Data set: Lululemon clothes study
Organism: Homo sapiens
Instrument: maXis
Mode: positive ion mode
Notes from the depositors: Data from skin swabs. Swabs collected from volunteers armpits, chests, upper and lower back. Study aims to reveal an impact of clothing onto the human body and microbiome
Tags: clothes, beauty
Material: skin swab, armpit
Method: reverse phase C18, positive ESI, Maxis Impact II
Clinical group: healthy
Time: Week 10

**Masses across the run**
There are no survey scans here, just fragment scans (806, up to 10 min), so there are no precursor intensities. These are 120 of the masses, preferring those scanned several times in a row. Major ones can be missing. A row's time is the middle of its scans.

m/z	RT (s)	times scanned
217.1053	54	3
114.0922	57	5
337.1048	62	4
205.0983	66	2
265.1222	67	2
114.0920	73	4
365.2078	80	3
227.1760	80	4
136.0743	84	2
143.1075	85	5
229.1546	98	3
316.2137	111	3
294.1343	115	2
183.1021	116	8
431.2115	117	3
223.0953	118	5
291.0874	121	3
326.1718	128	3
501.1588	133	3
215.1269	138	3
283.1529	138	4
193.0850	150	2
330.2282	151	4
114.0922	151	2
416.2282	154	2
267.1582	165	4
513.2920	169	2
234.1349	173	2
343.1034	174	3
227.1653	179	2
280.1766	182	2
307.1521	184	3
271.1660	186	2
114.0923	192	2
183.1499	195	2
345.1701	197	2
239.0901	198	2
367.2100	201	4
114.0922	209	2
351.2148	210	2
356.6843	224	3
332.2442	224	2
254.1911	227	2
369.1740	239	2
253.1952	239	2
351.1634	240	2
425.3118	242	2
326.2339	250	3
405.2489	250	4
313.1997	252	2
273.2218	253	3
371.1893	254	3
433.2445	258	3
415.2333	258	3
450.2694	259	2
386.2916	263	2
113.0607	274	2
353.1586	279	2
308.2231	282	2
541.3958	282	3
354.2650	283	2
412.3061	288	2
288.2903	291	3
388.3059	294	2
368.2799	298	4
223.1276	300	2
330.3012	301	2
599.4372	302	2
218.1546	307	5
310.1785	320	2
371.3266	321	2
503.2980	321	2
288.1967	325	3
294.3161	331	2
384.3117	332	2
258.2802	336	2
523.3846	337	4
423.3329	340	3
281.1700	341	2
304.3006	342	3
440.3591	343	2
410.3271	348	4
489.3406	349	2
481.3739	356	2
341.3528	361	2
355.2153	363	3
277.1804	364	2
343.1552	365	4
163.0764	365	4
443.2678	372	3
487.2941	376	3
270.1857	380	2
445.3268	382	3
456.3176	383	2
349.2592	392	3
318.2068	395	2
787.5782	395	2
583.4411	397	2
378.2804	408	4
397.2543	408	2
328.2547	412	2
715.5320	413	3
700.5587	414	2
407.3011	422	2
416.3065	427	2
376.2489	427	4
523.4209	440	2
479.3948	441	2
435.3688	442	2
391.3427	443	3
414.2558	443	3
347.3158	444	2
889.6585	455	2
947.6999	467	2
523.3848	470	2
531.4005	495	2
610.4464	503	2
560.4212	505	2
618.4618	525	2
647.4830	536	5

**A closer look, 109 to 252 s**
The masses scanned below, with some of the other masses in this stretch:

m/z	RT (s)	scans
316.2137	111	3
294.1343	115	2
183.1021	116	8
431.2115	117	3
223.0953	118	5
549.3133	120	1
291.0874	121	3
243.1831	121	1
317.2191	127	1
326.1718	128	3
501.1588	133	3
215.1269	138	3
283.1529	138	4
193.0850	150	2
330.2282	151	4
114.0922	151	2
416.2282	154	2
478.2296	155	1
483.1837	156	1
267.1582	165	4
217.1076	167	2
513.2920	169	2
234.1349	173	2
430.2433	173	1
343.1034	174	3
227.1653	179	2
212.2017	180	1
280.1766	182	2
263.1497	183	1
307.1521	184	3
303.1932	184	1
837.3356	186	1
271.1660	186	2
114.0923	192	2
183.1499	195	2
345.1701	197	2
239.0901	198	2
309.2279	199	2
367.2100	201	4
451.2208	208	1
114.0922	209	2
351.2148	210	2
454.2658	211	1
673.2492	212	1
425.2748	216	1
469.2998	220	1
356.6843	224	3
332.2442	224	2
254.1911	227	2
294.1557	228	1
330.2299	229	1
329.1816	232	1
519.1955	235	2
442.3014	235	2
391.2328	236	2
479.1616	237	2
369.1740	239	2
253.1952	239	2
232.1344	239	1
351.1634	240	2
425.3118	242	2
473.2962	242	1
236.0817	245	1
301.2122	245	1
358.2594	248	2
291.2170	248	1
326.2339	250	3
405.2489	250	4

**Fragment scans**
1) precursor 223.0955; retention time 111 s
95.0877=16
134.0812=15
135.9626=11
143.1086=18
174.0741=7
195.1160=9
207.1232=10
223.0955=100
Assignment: Tentative composition C10H16NaO4+. This ion alone may not settle the call.

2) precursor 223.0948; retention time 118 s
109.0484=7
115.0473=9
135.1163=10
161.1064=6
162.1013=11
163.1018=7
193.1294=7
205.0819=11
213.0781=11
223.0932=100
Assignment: Tentative composition C10H16NaO4+. A better scan would help confirm this.

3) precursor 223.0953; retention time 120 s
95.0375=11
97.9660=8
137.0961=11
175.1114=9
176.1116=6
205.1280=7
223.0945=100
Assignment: Tentative composition C10H16NaO4+. A better scan would help confirm this.

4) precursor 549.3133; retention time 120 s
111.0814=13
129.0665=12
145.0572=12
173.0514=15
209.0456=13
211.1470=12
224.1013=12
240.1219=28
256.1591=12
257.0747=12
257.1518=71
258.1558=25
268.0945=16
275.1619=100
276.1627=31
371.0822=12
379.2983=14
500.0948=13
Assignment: Ion formula C24H45N4O10+; adduct and structure open. A better scan would help confirm this.
Peaks:
111.0814: C7H11O+
129.0665: C5H9N2O2+
211.1470: C16H19+
224.1013: C10H14N3O3+
379.2983: C22H39N2O3+

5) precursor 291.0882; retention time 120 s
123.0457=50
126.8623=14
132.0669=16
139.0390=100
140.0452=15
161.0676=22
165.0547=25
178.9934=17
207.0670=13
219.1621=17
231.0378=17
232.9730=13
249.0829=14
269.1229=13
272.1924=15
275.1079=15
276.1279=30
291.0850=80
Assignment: Ion C15H15O6+, likely [M+H]+ of C15H14O6; structure open.

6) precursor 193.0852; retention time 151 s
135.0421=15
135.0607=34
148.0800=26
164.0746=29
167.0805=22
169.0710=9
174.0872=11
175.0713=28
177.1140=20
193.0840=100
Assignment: Tentative composition C9H14NaO3+. This ion alone may not settle the call.

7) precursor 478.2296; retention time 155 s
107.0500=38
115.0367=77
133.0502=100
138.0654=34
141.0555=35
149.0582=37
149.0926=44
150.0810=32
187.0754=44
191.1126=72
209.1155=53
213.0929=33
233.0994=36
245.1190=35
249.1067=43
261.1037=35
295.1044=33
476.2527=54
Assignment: Tentative composition C21H36NO11+.
Peaks:
107.0500: C7H7O+
133.0502: C5H9O4+
141.0555: C7H9O3+
149.0582: C9H9O2+
187.0754: C12H11O2+
209.1155: C12H17O3+
213.0929: C14H13O2+
233.0994: C10H17O6+
245.1190: C15H17O3+
295.1044: C11H19O9+

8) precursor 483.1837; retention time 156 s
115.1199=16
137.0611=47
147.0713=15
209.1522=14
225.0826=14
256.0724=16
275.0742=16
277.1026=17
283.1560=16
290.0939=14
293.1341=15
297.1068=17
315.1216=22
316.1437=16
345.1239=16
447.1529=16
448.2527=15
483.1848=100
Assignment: [M+Na]+ of C21H32O11; a weak lead is CC(CCc1ccc(O)cc1)OC1OC(COC2OCC(O)(CO)C2O)C(O)C(O)C1O or something close to it. This ion alone may not settle the call.
Peaks:
137.0611: C8H9O2+
277.1026: C13H18NaO5+
283.1560: C15H23O5+
293.1341: C14H22NaO5+
483.1848: precursor

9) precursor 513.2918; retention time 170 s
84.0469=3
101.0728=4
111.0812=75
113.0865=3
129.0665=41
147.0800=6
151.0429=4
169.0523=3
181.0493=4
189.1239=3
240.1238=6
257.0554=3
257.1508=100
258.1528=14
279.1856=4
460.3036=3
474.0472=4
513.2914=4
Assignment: Ion formula C24H41N4O8+; adduct and structure open. Class: Carboxylic acids and derivatives.
Peaks:
101.0728: C4H9N2O+
111.0812: C7H11O+
129.0665: C5H9N2O2+
147.0800: C10H11O+
240.1238: C12H18NO4+
513.2914: precursor

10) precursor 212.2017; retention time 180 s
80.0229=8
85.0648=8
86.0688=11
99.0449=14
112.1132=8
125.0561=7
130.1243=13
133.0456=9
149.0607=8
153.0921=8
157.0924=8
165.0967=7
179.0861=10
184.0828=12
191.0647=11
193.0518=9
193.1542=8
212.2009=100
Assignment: Fragments with one fitting formula: 130.1243 C7H16NO+, 112.1132 C7H14N+.

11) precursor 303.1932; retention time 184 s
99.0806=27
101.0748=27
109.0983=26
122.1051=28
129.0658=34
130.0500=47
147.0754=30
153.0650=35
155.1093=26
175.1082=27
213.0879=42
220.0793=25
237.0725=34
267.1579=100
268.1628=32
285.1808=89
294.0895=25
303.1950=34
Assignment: Tentative composition C14H27N2O5+. A better scan would help confirm this.

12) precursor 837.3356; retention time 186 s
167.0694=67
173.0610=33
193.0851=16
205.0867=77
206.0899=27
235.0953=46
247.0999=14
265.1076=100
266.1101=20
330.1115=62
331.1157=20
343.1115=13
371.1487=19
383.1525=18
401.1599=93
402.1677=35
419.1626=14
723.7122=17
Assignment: Ion formula C44H53O16+; adduct and structure open.
Peaks:
167.0694: C9H11O3+
173.0610: C11H9O2+
193.0851: C11H13O3+
205.0867: C12H13O3+
235.0953: C13H15O4+
265.1076: C14H17O5+
343.1115: C26H15O+
371.1487: C21H23O6+
401.1599: C22H25O7+
419.1626: C29H23O3+

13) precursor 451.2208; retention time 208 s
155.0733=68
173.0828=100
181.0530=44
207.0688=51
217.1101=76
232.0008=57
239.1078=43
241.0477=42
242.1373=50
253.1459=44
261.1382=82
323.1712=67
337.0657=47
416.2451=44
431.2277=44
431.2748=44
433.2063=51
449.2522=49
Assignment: Ion formula C20H35O11+; adduct and structure open. A better scan would help confirm this.

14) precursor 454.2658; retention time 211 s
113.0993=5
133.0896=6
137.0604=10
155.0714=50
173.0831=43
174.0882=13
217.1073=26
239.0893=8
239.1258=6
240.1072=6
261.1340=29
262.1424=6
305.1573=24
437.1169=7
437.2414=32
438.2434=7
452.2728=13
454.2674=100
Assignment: Ion formula C20H40NO10+; adduct and structure open. Class: Carboxylic acids and derivatives.
Peaks:
137.0604: C8H9O2+
155.0714: C8H11O3+
217.1073: C10H17O5+
239.0893: C12H15O5+
239.1258: C13H19O4+
240.1072: C8H18NO7+
261.1340: C12H21O6+
305.1573: C14H25O7+
437.2414: C20H37O10+
454.2674: precursor

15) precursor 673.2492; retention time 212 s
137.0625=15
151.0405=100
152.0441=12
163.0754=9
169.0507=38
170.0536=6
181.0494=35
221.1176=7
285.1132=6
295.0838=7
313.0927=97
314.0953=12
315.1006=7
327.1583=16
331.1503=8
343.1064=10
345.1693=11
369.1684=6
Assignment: Ion C34H41O14+, likely [M+H]+ of C34H40O14; structure open.
Peaks:
151.0405: C8H7O3+
163.0754: C10H11O2+
169.0507: C8H9O4+
181.0494: C9H9O4+
221.1176: C13H17O3+
285.1132: C17H17O4+
295.0838: C14H15O7+
313.0927: C14H17O8+
315.1006: C21H15O3+
327.1583: C20H23O4+
343.1064: C15H19O9+
345.1693: C20H25O5+
369.1684: C22H25O5+
Candidates for C34H40O14 [M+H]+, with the chance of each:
COc1cc(OC2OC(COC(=O)c3ccc(O)c(OC)c3)C(O)C(O)C2O)cc(C2Oc3c(OC)cc(CCCO)cc3C2CO)c1 (5%)
Saccharumoside A, COc1cc(C(=O)OCC2OC(Oc3ccc(C4Oc5c(OC)cc(CCCO)cc5C4CO)cc3OC)C(O)C(O)C2O)ccc1O (5%)
not listed (90%)

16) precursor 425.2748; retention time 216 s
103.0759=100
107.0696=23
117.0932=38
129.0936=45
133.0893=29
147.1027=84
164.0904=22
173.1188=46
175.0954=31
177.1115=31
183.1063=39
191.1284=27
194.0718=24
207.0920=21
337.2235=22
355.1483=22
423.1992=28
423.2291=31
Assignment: Fragments with one fitting formula: 107.0696 C4H11O3+.

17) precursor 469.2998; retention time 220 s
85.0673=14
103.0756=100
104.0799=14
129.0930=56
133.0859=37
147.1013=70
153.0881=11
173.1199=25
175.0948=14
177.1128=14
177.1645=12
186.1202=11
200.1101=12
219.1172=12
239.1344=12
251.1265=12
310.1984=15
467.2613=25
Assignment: Tentative composition C22H45O10+.
Peaks:
103.0756: C5H11O2+
129.0930: C7H13O2+
133.0859: C6H13O3+
147.1013: C7H15O3+
175.0948: C8H15O4+
177.1128: C8H17O4+
177.1645: C13H21+
219.1172: C17H15+
251.1265: C14H19O4+
Candidates for C22H44O10 [M+H]+, with the chance of each:
C=CCOCCOCCOCCOCCOCCOCCOCCOCCOCCOC (4%)
1,4,7,10,13,17,20,23,26,29-decaoxacyclodotriacontane, C1COCCOCCOCCOCCOCCCOCCOCCOCCOCCOC1 (4%)
CCC(C)C(=O)OCCOCCOCCOCCOCCOCCOCCOCCOC (4%)
C=COCCCOCCOCCOCCOCCOCCOCCOCCOCCOC (3%)
not listed (85%)

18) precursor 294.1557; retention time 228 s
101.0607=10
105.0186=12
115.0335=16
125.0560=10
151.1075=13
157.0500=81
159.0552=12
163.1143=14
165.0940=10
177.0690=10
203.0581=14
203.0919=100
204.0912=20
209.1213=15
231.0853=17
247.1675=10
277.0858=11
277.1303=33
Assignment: [M+NH4]+ of C12H20O7; best candidate, uncertain: Triethyl citrate, CCOC(=O)CC(O)(CC(=O)OCC)C(=O)OCC. A better scan would help confirm this.
Peaks:
101.0607: C5H9O2+
105.0186: C3H5O4+
157.0500: C7H9O4+
203.0919: C9H15O5+
231.0853: C10H15O6+
277.1303: C12H21O7+
Candidates for C12H20O7 [M+NH4]+, with the chance of each:
Triethyl citrate, CCOC(=O)CC(O)(CC(=O)OCC)C(=O)OCC (54%)
not listed (46%)

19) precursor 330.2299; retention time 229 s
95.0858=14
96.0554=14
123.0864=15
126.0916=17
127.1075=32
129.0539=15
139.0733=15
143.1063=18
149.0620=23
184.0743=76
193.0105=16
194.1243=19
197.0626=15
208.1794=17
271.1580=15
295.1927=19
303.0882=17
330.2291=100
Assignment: Neutral losses: H2O + NH3 to 295.1927, C3H9N to 271.1580.

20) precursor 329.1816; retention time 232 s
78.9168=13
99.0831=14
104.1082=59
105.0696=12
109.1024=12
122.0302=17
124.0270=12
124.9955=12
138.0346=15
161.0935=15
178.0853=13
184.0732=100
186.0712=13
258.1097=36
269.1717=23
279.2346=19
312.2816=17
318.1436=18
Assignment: Fragments with one fitting formula: 109.1024 C8H13+, 104.1082 C5H14NO+.

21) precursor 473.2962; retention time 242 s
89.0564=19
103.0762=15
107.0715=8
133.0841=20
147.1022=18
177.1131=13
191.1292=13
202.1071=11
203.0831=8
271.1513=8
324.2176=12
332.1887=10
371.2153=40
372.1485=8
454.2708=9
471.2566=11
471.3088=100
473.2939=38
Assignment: Tentative composition C21H45O11+. Much of the strong signal is not assigned to this ion.

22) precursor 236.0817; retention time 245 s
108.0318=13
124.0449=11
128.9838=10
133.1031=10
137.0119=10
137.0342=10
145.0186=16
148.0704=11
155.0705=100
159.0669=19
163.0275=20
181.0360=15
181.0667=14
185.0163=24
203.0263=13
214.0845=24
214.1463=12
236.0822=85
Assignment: Neutral losses: C3H9NO2 to 145.0186.

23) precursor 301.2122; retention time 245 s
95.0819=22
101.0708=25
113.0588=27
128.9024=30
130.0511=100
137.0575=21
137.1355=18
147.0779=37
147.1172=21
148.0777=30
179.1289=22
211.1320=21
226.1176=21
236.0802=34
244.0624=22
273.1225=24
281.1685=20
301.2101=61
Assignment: [M+H]+ of C15H28N2O4; a weak lead is Gln-C10:0, CCCCCCCCCC(=O)NC(CCC(N)=O)C(=O)O or something close to it. A better scan would help confirm this.
Peaks:
101.0708: C4H9N2O+
113.0588: C6H9O2+
130.0511: C5H8NO3+
137.0575: C3H9N2O4+
147.0779: C5H11N2O3+
147.1172: C11H15+
179.1289: C8H19O4+
211.1320: C12H19O3+
301.2101: precursor
Candidates for C15H28N2O4 [M+H]+, with the chance of each:
Gln-C10:0, CCCCCCCCCC(=O)NC(CCC(N)=O)C(=O)O (28%)
not listed (72%)

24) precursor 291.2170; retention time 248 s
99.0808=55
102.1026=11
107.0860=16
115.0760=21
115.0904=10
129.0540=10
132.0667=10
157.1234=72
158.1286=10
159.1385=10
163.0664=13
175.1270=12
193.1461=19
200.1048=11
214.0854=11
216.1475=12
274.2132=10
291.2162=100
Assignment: Ion C15H31O5+, likely [M+H]+ of C15H30O5; structure open. A better scan would help confirm this.
Peaks:
99.0808: C6H11O+
107.0860: C8H11+
115.0760: C6H11O2+
129.0540: C6H9O3+
157.1234: C9H17O2+
159.1385: C9H19O2+
291.2162: precursor
Candidates for C15H30O5 [M+H]+, with the chance of each:
C=CCOCC(C)OCC(C)OCC(C)OCC(C)O (26%)
C=CCOCC(CC)(CO)COCC(CC)(CO)CO (19%)
not listed (55%)

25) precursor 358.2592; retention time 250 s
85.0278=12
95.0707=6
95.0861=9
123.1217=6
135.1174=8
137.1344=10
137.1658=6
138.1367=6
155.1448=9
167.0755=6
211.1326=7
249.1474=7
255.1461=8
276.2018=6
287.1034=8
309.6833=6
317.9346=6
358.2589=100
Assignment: Tentative composition C19H36NO5+. A better scan would help confirm this.

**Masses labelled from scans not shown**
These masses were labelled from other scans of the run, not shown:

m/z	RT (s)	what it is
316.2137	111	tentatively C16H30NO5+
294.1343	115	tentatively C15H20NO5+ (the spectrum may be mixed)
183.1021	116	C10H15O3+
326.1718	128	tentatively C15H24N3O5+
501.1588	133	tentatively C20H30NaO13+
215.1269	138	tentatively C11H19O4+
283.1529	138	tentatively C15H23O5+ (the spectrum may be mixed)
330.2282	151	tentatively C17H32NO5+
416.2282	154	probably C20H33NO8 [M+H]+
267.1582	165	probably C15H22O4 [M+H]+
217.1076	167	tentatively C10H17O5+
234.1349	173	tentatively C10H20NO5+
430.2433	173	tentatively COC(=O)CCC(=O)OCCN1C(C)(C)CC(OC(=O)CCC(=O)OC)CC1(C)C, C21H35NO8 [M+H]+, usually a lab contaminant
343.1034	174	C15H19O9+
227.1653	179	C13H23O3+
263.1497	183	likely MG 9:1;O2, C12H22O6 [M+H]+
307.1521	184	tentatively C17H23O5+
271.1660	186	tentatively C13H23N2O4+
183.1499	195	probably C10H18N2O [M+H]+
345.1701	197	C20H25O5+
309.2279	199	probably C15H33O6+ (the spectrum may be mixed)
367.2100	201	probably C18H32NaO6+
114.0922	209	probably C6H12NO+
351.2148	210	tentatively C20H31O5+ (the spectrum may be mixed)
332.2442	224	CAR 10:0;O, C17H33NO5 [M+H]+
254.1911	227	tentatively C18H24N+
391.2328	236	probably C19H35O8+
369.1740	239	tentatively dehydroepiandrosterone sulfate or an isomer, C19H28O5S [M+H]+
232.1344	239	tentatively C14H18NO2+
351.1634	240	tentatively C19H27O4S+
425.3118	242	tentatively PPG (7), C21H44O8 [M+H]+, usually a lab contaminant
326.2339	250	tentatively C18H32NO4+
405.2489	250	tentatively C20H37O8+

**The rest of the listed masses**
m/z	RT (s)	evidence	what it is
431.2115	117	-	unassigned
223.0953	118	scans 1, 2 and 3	tentatively C10H16NaO4+
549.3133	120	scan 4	probably C24H45N4O10+
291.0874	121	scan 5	probably C15H14O6 [M+H]+
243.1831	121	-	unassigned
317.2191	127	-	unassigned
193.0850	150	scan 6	tentatively C9H14NaO3+
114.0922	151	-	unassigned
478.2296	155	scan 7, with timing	probably [M+NH4]+ of the molecule that gives 483.1837 (C21H32O11)
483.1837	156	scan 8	tentatively CC(CCc1ccc(O)cc1)OC1OC(COC2OCC(O)(CO)C2O)C(O)C(O)C1O or an isomer, C21H32O11 [M+Na]+
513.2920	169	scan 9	C24H41N4O8+
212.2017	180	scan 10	unassigned
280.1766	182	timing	probably [M+NH4]+ of the molecule that gives 263.1497 (likely MG 9:1;O2)
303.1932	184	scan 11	tentatively C14H27N2O5+
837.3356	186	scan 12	C44H53O16+
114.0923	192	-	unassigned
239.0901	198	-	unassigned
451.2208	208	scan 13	probably C20H35O11+
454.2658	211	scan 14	C20H40NO10+
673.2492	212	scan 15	probably C34H40O14 [M+H]+
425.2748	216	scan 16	unassigned
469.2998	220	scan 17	tentatively C22H45O10+
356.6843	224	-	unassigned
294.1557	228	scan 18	tentatively Triethyl citrate, C12H20O7 [M+NH4]+, usually a lab contaminant
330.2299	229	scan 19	unassigned
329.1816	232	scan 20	unassigned
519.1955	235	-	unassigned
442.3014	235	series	probably a PEG-type polymer or detergent, one of a series 44.026 Da apart in neutral mass
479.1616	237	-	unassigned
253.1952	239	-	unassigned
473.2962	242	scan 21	tentatively C21H45O11+ (the spectrum may be mixed)
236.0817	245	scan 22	unassigned
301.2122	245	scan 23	tentatively Gln-C10:0 or an isomer, C15H28N2O4 [M+H]+
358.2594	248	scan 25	tentatively C19H36NO5+
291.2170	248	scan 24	probably C15H30O5 [M+H]+

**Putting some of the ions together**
- At 156 s, 2 masses probably come from one molecule, tentatively CC(CCc1ccc(O)cc1)OC1OC(COC2OCC(O)(CO)C2O)C(O)C(O)C1O or an isomer (C21H32O11): 483.1837 [M+Na]+ and 478.2296 [M+NH4]+.
- At 183 s, 2 masses probably come from one molecule, likely MG 9:1;O2 (C12H22O6): 263.1497 [M+H]+ and 280.1766 [M+NH4]+.